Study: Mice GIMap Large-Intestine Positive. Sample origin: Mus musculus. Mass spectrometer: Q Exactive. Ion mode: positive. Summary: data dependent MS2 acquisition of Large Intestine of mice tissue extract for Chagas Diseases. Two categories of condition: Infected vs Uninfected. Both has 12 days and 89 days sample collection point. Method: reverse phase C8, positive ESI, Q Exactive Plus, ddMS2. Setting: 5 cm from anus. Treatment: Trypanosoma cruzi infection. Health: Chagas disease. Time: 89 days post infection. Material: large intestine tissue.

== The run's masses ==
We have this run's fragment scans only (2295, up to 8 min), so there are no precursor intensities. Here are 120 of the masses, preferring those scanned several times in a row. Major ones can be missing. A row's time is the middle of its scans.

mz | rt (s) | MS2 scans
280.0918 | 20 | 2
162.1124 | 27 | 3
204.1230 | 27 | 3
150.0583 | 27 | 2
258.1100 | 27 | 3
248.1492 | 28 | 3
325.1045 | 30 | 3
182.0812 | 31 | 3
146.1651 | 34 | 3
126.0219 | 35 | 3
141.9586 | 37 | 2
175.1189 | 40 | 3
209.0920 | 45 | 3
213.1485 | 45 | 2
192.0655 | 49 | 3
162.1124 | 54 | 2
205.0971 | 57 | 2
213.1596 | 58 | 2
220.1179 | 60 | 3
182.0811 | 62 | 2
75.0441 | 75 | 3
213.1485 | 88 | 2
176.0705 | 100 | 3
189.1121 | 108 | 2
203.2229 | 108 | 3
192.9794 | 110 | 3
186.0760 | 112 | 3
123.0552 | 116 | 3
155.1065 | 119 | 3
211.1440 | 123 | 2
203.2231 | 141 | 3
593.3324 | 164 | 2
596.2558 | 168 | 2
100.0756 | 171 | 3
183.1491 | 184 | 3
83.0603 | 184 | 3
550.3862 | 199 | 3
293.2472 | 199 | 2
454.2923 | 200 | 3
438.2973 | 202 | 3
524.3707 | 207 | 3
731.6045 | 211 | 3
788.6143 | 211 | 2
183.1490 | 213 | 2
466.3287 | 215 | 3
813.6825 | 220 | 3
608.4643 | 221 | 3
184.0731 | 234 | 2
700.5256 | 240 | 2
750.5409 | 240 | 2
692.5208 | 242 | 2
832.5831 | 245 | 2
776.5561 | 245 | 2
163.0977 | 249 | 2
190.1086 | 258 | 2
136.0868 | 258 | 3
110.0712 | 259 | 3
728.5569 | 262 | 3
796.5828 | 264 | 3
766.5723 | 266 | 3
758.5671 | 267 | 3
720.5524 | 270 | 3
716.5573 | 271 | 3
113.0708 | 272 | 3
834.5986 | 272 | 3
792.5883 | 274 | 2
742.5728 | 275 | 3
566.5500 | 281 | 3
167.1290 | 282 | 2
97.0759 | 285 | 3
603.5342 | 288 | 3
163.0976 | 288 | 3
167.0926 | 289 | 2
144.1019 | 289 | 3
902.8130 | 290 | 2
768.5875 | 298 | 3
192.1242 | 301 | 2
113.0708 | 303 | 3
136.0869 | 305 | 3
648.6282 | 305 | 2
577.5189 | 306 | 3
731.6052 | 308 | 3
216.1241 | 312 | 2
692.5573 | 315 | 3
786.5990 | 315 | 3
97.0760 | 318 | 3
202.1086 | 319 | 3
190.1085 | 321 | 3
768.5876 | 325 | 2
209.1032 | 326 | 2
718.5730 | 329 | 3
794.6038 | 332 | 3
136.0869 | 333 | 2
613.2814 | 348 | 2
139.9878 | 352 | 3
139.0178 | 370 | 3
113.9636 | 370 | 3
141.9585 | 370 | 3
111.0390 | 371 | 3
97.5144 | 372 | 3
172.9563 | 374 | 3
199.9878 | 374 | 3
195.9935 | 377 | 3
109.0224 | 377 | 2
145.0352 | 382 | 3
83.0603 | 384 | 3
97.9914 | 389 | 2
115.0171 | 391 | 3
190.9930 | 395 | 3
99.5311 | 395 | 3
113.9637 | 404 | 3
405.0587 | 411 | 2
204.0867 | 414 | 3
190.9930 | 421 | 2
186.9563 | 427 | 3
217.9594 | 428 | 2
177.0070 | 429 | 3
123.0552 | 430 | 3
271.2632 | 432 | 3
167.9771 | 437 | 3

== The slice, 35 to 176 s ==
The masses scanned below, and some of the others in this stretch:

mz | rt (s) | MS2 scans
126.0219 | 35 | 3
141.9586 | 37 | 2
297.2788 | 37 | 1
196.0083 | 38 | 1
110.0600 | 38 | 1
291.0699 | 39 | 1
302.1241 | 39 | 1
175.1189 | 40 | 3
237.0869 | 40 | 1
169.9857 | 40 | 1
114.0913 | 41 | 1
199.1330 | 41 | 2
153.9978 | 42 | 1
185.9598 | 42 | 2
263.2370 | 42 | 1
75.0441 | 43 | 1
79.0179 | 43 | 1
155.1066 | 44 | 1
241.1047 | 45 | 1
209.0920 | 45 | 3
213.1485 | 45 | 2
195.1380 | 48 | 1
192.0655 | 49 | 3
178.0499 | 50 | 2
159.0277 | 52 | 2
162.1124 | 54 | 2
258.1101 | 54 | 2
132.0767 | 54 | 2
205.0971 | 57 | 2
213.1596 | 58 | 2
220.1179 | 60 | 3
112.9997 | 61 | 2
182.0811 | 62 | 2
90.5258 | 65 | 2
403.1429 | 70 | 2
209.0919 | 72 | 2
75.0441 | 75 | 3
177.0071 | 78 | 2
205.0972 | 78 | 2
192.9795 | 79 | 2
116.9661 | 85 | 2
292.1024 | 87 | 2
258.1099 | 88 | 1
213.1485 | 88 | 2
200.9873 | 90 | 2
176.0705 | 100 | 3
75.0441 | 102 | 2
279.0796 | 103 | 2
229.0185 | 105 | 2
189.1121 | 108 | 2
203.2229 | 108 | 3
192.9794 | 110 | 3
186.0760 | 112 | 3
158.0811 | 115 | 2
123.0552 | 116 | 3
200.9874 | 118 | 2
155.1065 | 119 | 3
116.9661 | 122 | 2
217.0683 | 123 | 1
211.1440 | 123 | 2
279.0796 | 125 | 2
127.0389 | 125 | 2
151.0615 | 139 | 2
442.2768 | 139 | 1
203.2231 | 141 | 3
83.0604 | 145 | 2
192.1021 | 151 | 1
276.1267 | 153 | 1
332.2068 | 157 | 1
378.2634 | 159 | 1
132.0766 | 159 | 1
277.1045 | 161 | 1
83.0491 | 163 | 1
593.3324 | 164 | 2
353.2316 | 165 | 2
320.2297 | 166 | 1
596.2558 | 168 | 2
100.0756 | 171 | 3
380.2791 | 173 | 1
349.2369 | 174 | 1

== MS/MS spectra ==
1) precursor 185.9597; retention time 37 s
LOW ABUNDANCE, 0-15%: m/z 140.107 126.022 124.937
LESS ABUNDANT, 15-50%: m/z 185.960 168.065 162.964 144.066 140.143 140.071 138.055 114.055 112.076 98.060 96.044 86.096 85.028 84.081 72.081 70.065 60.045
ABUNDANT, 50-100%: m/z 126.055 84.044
No annotation.

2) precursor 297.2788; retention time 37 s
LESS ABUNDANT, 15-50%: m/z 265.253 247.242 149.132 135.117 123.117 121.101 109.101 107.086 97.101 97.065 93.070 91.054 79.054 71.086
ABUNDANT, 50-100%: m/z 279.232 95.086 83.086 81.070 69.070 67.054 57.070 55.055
Precursor loses CH4O to 265.253. By mass alone: 123.117 C9H15+, 109.101 C8H13+, 97.101 C7H13+, 97.065 C6H9O+, 95.086 C7H11+, 93.070 C7H9+, 91.054 C7H7+, 83.086 C6H11+, 81.070 C6H9+, 79.054 C6H7+, 71.086 C5H11+, 69.070 C5H9+, 67.054 C5H7+, 57.070 C4H9+, 55.055 C4H7+.

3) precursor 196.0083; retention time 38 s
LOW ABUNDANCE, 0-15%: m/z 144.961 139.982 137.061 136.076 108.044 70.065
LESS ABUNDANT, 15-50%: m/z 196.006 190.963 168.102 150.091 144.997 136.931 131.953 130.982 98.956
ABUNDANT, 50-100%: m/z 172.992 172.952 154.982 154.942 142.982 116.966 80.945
Likely inorganic or metal-containing ion. Confidence 0.80.

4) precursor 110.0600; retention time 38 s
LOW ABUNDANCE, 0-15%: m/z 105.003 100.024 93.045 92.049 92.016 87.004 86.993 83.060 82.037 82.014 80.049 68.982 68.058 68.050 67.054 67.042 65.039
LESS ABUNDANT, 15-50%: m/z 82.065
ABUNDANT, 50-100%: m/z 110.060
Ion formula C6H8NO+; adduct and structure open. A better scan would help confirm this.

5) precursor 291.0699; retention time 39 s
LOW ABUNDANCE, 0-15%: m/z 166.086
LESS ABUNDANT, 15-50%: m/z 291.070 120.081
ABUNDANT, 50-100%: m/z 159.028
Likely Inosine, O=c1nc[nH]c2c1ncn2C1OC(CO)C(O)C1O (C10H12N4O5, [M+Na]+). Confidence 0.84. Likely class: Purine nucleosides.
Candidates for C10H12N4O5 [M+Na]+, with the chance of each:
- Inosine, O=c1nc[nH]c2c1ncn2C1OC(CO)C(O)C1O, p=0.84
- something else, p=0.16
Fragment ions:
- 120.081 C8H10N+
- 159.028 C5H4N4NaO+
- 166.086 C9H12NO2+
- 291.070 precursor

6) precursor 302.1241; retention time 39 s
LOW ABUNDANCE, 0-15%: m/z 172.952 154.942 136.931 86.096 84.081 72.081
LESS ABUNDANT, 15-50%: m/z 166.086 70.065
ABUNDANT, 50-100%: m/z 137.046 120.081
By mass alone: 137.046 C5H5N4O+, 120.081 C8H10N+, 86.096 C5H12N+, 84.081 C5H10N+, 72.081 C4H10N+, 70.065 C4H8N+. Formula candidates: C14H16N5O3+ 0.30; C14H24NO2S2+ 0.28.

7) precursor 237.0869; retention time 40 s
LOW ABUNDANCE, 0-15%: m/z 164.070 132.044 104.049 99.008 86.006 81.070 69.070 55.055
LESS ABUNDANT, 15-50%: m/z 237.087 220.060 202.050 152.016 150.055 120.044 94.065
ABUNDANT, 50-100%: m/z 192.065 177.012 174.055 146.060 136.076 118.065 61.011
Tentatively Formylkynurenine, NC(CC(=O)c1ccccc1NC=O)C(=O)O (C11H12N2O4, [M+H]+). Confidence 0.70. Likely class: Organooxygen compounds.
Candidates for C11H12N2O4 [M+H]+, with the chance of each:
- Formylkynurenine, NC(CC(=O)c1ccccc1NC=O)C(=O)O, p=0.70
- 4-(2-aminophenyl)-2-formamido-4-oxobutanoic acid, Nc1ccccc1C(=O)CC(NC=O)C(=O)O, p=0.16
- something else, p=0.14
Fragment ions:
- 55.055 C4H7+
- 69.070 C5H9+
- 81.070 C6H9+
- 94.065 C6H8N+
- 99.008 C4H3O3+
- 104.049 C7H6N+
- 118.065 C8H8N+
- 120.044 C7H6NO+
- 132.044 C8H6NO+
- 136.076 C8H10NO+
- 146.060 C9H8NO+ (C2H5NO3 lost)
- 150.055 C8H8NO2+ (C3H5NO2 lost)
- 164.070 C9H10NO2+ (C2H3NO2 lost)
- 174.055 C10H8NO2+ (CH5NO2 lost)
- 192.065 C10H10NO3+ (CH3NO lost)
- 202.050 C11H8NO3+ (H2O + NH3 lost)
- 220.060 C11H10NO4+ (NH3 lost)
- 237.087 precursor

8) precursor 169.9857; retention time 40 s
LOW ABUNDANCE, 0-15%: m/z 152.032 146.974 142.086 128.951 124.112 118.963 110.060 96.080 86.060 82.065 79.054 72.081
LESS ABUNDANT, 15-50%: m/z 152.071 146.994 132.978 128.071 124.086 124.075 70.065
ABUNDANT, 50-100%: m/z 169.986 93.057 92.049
Unknown.

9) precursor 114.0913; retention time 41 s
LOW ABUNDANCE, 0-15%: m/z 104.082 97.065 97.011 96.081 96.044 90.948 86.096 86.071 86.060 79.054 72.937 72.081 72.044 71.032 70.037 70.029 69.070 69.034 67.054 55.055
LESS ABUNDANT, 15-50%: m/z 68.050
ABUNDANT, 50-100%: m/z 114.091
Tentatively Caprolactam, OC1=NCCCCC1 (C6H11NO, [M+H]+). Confidence 0.68.
Candidates, with the chance of each:
- Caprolactam, OC1=NCCCCC1 as [M+H]+, p=0.68
- Aminocaproic acid, NCCCCCC(=O)O as [M+H-H2O]+, p=0.04
- something else, p=0.28
Fragment ions:
- 55.055 C4H7+ (C2H5NO lost)
- 67.054 C5H7+ (CH5NO lost)
- 68.050 C4H6N+ (C2H6O lost)
- 69.034 C4H5O+ (C2H7N lost)
- 69.070 C5H9+ (CH3NO lost)
- 70.029 C3H4NO+ (C3H8 lost)
- 72.044 C3H6NO+ (C3H6 lost)
- 72.081 C4H10N+ (C2H2O lost)
- 79.054 C6H7+ (H2O + NH3 lost)
- 86.060 C4H8NO+ (C2H4 lost)
- 86.096 C5H12N+ (CO lost)
- 96.081 C6H10N+ (H2O lost)
- 97.065 C6H9O+ (NH3 lost)
- 114.091 precursor

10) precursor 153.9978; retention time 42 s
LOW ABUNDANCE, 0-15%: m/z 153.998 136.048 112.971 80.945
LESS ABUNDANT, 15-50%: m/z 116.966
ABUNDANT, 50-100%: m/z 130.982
Likely inorganic or metal-containing ion. Confidence 0.80.

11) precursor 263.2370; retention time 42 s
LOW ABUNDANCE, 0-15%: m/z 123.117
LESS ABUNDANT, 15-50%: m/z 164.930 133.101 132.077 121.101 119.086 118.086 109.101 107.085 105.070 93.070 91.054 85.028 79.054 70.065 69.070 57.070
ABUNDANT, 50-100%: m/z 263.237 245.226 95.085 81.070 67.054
Precursor loses H2O to 245.226. By mass alone: 133.101 C10H13+, 123.117 C9H15+, 121.101 C9H13+, 119.086 C9H11+, 109.101 C8H13+, 107.085 C8H11+, 105.070 C8H9+, 95.085 C7H11+, 93.070 C7H9+, 91.054 C7H7+, 81.070 C6H9+, 79.054 C6H7+, 69.070 C5H9+, 67.054 C5H7+, 57.070 C4H9+.

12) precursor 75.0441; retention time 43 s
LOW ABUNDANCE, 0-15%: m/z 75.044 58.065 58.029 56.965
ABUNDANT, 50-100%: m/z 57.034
Likely formula C3H6O2 ([M+H]+, ion C3H7O2+). Confidence 0.98.
Candidates, with the chance of each:
- propionate, CCC(=O)O as [M+H]+, p=0.21
- Reuterin, O=CCCO as [M+H]+, p=0.13
- Hydroxyacetone, CC(=O)CO as [M+H]+, p=0.11
- Glycerol, OCC(O)CO as [M+H-H2O]+, p=0.05
- something else, p=0.50
Fragment ions:
- 57.034 C3H5O+ (H2O lost)
- 75.044 precursor

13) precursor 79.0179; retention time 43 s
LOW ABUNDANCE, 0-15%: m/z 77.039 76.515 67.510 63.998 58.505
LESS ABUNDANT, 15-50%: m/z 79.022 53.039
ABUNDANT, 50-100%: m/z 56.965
Tentative composition C5H3O+. May be an in-source fragment. Much of the strong signal is not assigned to this ion.

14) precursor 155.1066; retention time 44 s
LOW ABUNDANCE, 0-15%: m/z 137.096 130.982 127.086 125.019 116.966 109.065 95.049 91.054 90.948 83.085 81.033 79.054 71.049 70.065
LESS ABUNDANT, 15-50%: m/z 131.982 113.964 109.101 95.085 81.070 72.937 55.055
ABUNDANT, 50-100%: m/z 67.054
Precursor loses CH2O2 to 109.101, C2H4O2 to 95.085. By mass alone: 137.096 C9H13O+, 127.086 C6H11N2O+, 109.101 C8H13+, 109.065 C7H9O+, 95.085 C7H11+, 95.049 C6H7O+, 83.085 C6H11+, 81.070 C6H9+, 81.033 C5H5O+, 79.054 C6H7+, 71.049 C4H7O+, 67.054 C5H7+, 55.055 C4H7+.

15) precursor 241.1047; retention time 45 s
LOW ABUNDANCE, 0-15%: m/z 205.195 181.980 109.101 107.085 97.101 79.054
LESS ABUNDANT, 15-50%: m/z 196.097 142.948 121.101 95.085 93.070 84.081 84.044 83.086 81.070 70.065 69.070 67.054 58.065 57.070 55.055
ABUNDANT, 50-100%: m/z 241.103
By mass alone: 109.101 C8H13+, 97.101 C7H13+, 95.085 C7H11+, 84.081 C5H10N+, 84.044 C4H6NO+, 83.086 C6H11+, 81.070 C6H9+, 79.054 C6H7+, 70.065 C4H8N+, 69.070 C5H9+, 67.054 C5H7+, 58.065 C3H8N+, 57.070 C4H9+, 55.055 C4H7+.

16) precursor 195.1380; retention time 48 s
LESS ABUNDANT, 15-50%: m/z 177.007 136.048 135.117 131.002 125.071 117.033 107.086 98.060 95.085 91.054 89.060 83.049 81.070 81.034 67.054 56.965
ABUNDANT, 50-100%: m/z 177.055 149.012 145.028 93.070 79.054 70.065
Precursor loses C2H4O2 to 135.117. By mass alone: 135.117 C10H15+, 125.071 C6H9N2O+, 107.086 C8H11+, 95.085 C7H11+, 93.070 C7H9+, 91.054 C7H7+, 89.060 C4H9O2+, 83.049 C5H7O+, 81.070 C6H9+, 81.034 C5H5O+, 79.054 C6H7+, 67.054 C5H7+.

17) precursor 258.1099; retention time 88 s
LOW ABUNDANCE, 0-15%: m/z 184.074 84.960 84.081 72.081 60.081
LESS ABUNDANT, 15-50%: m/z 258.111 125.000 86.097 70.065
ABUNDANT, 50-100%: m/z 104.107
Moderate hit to Glycero-3-phosphocholine, C[N+](C)(C)CCOP(=O)(O)OCC(O)CO; C8H21NO6P as [M]+. The formula is firmer than the structure. (Lipids and lipid-like molecules > Glycerophospholipids).
Fragment ions:
- 60.081 C3H10N+
- 86.097 C5H12N+
- 104.107 C5H14NO+
- 125.000 C2H6O4P+
- 184.074 C5H15NO4P+ (C3H6O2 lost)
- 258.111 precursor

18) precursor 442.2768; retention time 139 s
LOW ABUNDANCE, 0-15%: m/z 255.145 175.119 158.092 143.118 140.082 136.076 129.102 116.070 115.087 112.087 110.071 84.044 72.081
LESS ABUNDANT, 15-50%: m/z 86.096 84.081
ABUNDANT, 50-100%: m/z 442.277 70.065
Likely formula C19H35N7O5 ([M+H]+, ion C19H36N7O5+). Confidence 0.98. Likely class: Polypeptides.
Fragment ions:
- 70.065 C4H8N+
- 72.081 C4H10N+
- 84.044 C4H6NO+
- 84.081 C5H10N+
- 86.096 C5H12N+
- 110.071 C5H8N3+
- 112.087 C5H10N3+
- 115.087 C5H11N2O+
- 116.070 C5H10NO2+
- 129.102 C6H13N2O+
- 136.076 C8H10NO+
- 140.082 C6H10N3O+
- 143.118 C7H15N2O+
- 158.092 C6H12N3O2+
- 175.119 C6H15N4O2+
- 255.145 C11H19N4O3+
- 442.277 precursor

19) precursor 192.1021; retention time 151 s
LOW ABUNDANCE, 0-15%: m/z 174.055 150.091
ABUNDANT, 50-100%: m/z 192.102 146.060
Ion formula C11H14NO2+; adduct and structure open. Confidence 0.93.
Fragment ions:
- 146.060 C9H8NO+ (C2H6O lost)
- 150.091 C9H12NO+ (C2H2O lost)
- 192.102 precursor

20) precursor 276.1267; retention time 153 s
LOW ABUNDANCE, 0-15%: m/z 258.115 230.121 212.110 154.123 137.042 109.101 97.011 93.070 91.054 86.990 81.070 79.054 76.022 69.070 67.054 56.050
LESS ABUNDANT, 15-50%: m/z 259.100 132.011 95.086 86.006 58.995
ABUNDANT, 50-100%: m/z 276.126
Ion formula C12H22NO4S+; adduct and structure open. Confidence 0.99. Likely class: Carboxylic acids and derivatives.
Fragment ions:
- 56.050 C3H6N+
- 58.995 C2H3S+
- 67.054 C5H7+
- 69.070 C5H9+
- 76.022 C2H6NS+
- 79.054 C6H7+
- 81.070 C6H9+
- 86.006 C3H4NS+
- 86.990 C3H3OS+
- 91.054 C7H7+
- 93.070 C7H9+
- 95.086 C7H11+
- 97.011 C5H5S+
- 109.101 C8H13+
- 132.011 C4H6NO2S+
- 137.042 C8H9S+
- 154.123 C9H16NO+
- 212.110 C11H18NOS+ (CH2O2 + H2O lost)
- 230.121 C11H20NO2S+ (CH2O2 lost)
- 258.115 C12H20NO3S+ (H2O lost)
- 259.100 C12H19O4S+ (NH3 lost)
- 276.126 precursor

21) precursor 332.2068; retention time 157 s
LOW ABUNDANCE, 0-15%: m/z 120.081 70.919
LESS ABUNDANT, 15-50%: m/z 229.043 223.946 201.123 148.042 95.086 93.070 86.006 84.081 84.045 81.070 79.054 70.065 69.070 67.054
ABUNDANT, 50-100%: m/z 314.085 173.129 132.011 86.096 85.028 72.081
Level 3: CAR 9:1;O2 | C16H29NO6 | [M+H]+.
Fragment ions:
- 67.054 C5H7+
- 69.070 C5H9+
- 70.065 C4H8N+
- 72.081 C4H10N+
- 79.054 C6H7+
- 81.070 C6H9+
- 84.045 C4H6NO+
- 84.081 C5H10N+
- 85.028 C4H5O2+
- 86.096 C5H12N+
- 93.070 C7H9+
- 95.086 C7H11+
- 120.081 C8H10N+

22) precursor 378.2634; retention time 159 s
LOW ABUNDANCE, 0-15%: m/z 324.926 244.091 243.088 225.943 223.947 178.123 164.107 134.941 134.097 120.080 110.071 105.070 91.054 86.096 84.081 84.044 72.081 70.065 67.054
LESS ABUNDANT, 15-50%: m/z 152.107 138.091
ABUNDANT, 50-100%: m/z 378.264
Tentative composition C22H36NO4+. Confidence 0.74.
Fragment ions:
- 67.054 C5H7+
- 70.065 C4H8N+
- 72.081 C4H10N+
- 84.044 C4H6NO+
- 84.081 C5H10N+
- 86.096 C5H12N+
- 91.054 C7H7+
- 105.070 C8H9+
- 120.080 C8H10N+
- 134.097 C9H12N+
- 138.091 C8H12NO+
- 152.107 C9H14NO+
- 164.107 C10H14NO+
- 178.123 C11H16NO+
- 378.264 precursor

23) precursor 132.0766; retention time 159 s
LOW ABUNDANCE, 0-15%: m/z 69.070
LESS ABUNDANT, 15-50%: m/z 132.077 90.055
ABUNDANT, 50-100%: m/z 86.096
Ion formula C4H10N3O2+; adduct and structure open. Much of the strong signal is not assigned to this ion.

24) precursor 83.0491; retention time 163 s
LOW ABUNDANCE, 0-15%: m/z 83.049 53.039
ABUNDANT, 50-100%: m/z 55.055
Ion formula C5H7O+; adduct and structure open. Confidence 1.00.
Fragment ions:
- 53.039 C4H5+ (CH2O lost)
- 55.055 C4H7+ (CO lost)
- 83.049 precursor

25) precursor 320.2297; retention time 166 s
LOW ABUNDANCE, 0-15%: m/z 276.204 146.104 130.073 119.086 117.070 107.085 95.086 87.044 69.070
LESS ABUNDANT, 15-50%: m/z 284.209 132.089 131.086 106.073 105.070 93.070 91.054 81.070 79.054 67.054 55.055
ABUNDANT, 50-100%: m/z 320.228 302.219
Likely formula C20H30O3 ([M+H]+, ion C20H31O3+). What was isolated is the M+1 isotope of that ion. Confidence 0.87.

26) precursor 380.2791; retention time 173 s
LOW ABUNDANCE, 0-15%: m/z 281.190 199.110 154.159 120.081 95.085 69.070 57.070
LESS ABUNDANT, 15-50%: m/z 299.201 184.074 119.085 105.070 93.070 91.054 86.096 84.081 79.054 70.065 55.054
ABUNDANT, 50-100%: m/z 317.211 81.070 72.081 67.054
Level 4: C22H38NO4+.
Fragment ions:
- 55.054 C4H7+
- 57.070 C4H9+
- 67.054 C5H7+
- 69.070 C5H9+
- 70.065 C4H8N+
- 72.081 C4H10N+
- 79.054 C6H7+
- 81.070 C6H9+
- 84.081 C5H10N+
- 86.096 C5H12N+
- 91.054 C7H7+
- 93.070 C7H9+
- 95.085 C7H11+
- 105.070 C8H9+
- 119.085 C9H11+
- 120.081 C8H10N+
- 154.159 C10H20N+
- 281.190 C20H25O+
- 299.201 C20H27O2+
- 317.211 C20H29O3+

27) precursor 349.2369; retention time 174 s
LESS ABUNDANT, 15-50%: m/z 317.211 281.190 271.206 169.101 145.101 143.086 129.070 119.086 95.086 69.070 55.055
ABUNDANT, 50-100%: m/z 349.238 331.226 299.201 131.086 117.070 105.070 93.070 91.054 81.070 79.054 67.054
Ion formula C21H33O4+; adduct and structure open. Confidence 1.00.
Fragment ions:
- 55.055 C4H7+
- 67.054 C5H7+
- 69.070 C5H9+
- 79.054 C6H7+
- 81.070 C6H9+
- 91.054 C7H7+
- 93.070 C7H9+
- 95.086 C7H11+
- 105.070 C8H9+
- 117.070 C9H9+
- 119.086 C9H11+
- 129.070 C10H9+
- 131.086 C10H11+
- 143.086 C11H11+
- 145.101 C11H13+
- 169.101 C13H13+
- 271.206 C19H27O+ (C2H6O3 lost)
- 281.190 C20H25O+
- 299.201 C20H27O2+
- 317.211 C20H29O3+ (CH4O lost)
- 331.226 C21H31O3+ (H2O lost)
- 349.238 precursor

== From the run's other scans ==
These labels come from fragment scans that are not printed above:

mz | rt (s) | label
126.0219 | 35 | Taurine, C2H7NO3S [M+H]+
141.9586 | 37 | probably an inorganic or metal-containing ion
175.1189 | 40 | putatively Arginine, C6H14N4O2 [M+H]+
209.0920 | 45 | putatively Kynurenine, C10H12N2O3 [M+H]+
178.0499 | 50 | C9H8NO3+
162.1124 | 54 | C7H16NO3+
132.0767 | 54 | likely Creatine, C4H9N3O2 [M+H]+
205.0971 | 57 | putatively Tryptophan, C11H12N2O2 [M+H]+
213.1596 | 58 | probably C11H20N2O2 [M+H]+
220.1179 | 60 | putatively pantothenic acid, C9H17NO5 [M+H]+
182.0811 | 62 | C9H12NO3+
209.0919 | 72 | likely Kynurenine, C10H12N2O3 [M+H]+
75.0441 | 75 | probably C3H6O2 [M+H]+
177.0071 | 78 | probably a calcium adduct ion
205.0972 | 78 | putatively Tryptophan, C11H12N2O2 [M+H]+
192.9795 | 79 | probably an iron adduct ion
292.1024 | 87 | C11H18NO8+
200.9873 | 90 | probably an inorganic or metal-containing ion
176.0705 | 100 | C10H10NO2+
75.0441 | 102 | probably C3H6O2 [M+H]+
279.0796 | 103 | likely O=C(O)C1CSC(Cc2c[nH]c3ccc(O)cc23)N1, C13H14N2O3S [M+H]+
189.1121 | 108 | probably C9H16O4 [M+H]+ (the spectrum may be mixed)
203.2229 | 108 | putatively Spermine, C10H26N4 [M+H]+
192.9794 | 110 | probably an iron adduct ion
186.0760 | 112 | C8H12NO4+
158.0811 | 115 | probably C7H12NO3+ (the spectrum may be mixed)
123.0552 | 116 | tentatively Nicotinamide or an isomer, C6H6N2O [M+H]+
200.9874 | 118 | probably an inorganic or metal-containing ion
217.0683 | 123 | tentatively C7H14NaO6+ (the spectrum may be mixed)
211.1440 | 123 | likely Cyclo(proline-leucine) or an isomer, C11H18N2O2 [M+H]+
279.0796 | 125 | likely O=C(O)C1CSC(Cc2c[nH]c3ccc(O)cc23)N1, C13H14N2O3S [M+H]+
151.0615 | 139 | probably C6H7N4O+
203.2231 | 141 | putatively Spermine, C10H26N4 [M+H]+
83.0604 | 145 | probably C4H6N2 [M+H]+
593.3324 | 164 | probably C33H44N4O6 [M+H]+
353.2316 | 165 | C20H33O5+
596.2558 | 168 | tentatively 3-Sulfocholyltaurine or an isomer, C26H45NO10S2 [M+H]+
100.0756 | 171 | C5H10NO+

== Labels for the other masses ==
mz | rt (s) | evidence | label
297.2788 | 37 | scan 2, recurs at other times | no label (perhaps background, or a peak's tail)
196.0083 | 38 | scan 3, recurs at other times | probably an inorganic or metal-containing ion (perhaps background, or a peak's tail)
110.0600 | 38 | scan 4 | probably C6H8NO+
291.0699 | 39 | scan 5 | likely Inosine, C10H12N4O5 [M+Na]+
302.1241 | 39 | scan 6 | no label
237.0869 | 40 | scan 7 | tentatively Formylkynurenine, C11H12N2O4 [M+H]+
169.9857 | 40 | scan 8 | no label
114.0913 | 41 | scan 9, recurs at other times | tentatively Caprolactam, C6H11NO [M+H]+, usually a lab contaminant (perhaps background, or a peak's tail)
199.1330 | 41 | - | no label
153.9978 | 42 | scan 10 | probably an inorganic or metal-containing ion
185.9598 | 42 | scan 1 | no label
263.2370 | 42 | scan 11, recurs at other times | no label (perhaps background, or a peak's tail)
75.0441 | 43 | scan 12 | probably C3H6O2 [M+H]+
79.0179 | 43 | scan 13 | tentatively C5H3O+ (the spectrum may be mixed)
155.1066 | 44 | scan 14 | no label
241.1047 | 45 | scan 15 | no label
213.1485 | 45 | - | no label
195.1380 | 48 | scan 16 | no label
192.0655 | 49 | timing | probably [M+H-NH3]+ of the molecule that gives 209.0920 (putatively Kynurenine)
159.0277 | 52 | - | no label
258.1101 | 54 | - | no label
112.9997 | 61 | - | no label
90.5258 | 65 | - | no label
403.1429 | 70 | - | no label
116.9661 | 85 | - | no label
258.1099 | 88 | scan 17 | tentatively Glycero-3-phosphocholine or an isomer, C8H21NO6P [M]+
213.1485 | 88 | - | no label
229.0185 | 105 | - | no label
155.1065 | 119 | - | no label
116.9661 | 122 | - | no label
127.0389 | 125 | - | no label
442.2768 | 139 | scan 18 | probably C19H35N7O5 [M+H]+
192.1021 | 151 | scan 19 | C11H14NO2+
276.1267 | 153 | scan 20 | C12H22NO4S+
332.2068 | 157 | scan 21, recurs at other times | CAR 9:1;O2, C16H29NO6 [M+H]+ (perhaps background, or a peak's tail)
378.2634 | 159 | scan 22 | tentatively C22H36NO4+
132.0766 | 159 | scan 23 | probably C4H10N3O2+ (the spectrum may be mixed)
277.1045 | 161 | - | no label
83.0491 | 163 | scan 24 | C5H7O+
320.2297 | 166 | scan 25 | perhaps an isotope peak of C20H31O3+
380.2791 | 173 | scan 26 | C22H38NO4+
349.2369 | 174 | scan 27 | C21H33O4+

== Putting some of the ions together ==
- At 45 s, 2 masses probably come from one molecule, putatively Kynurenine (C10H12N2O3): 209.0920 [M+H]+ and 192.0655 [M+H-NH3]+.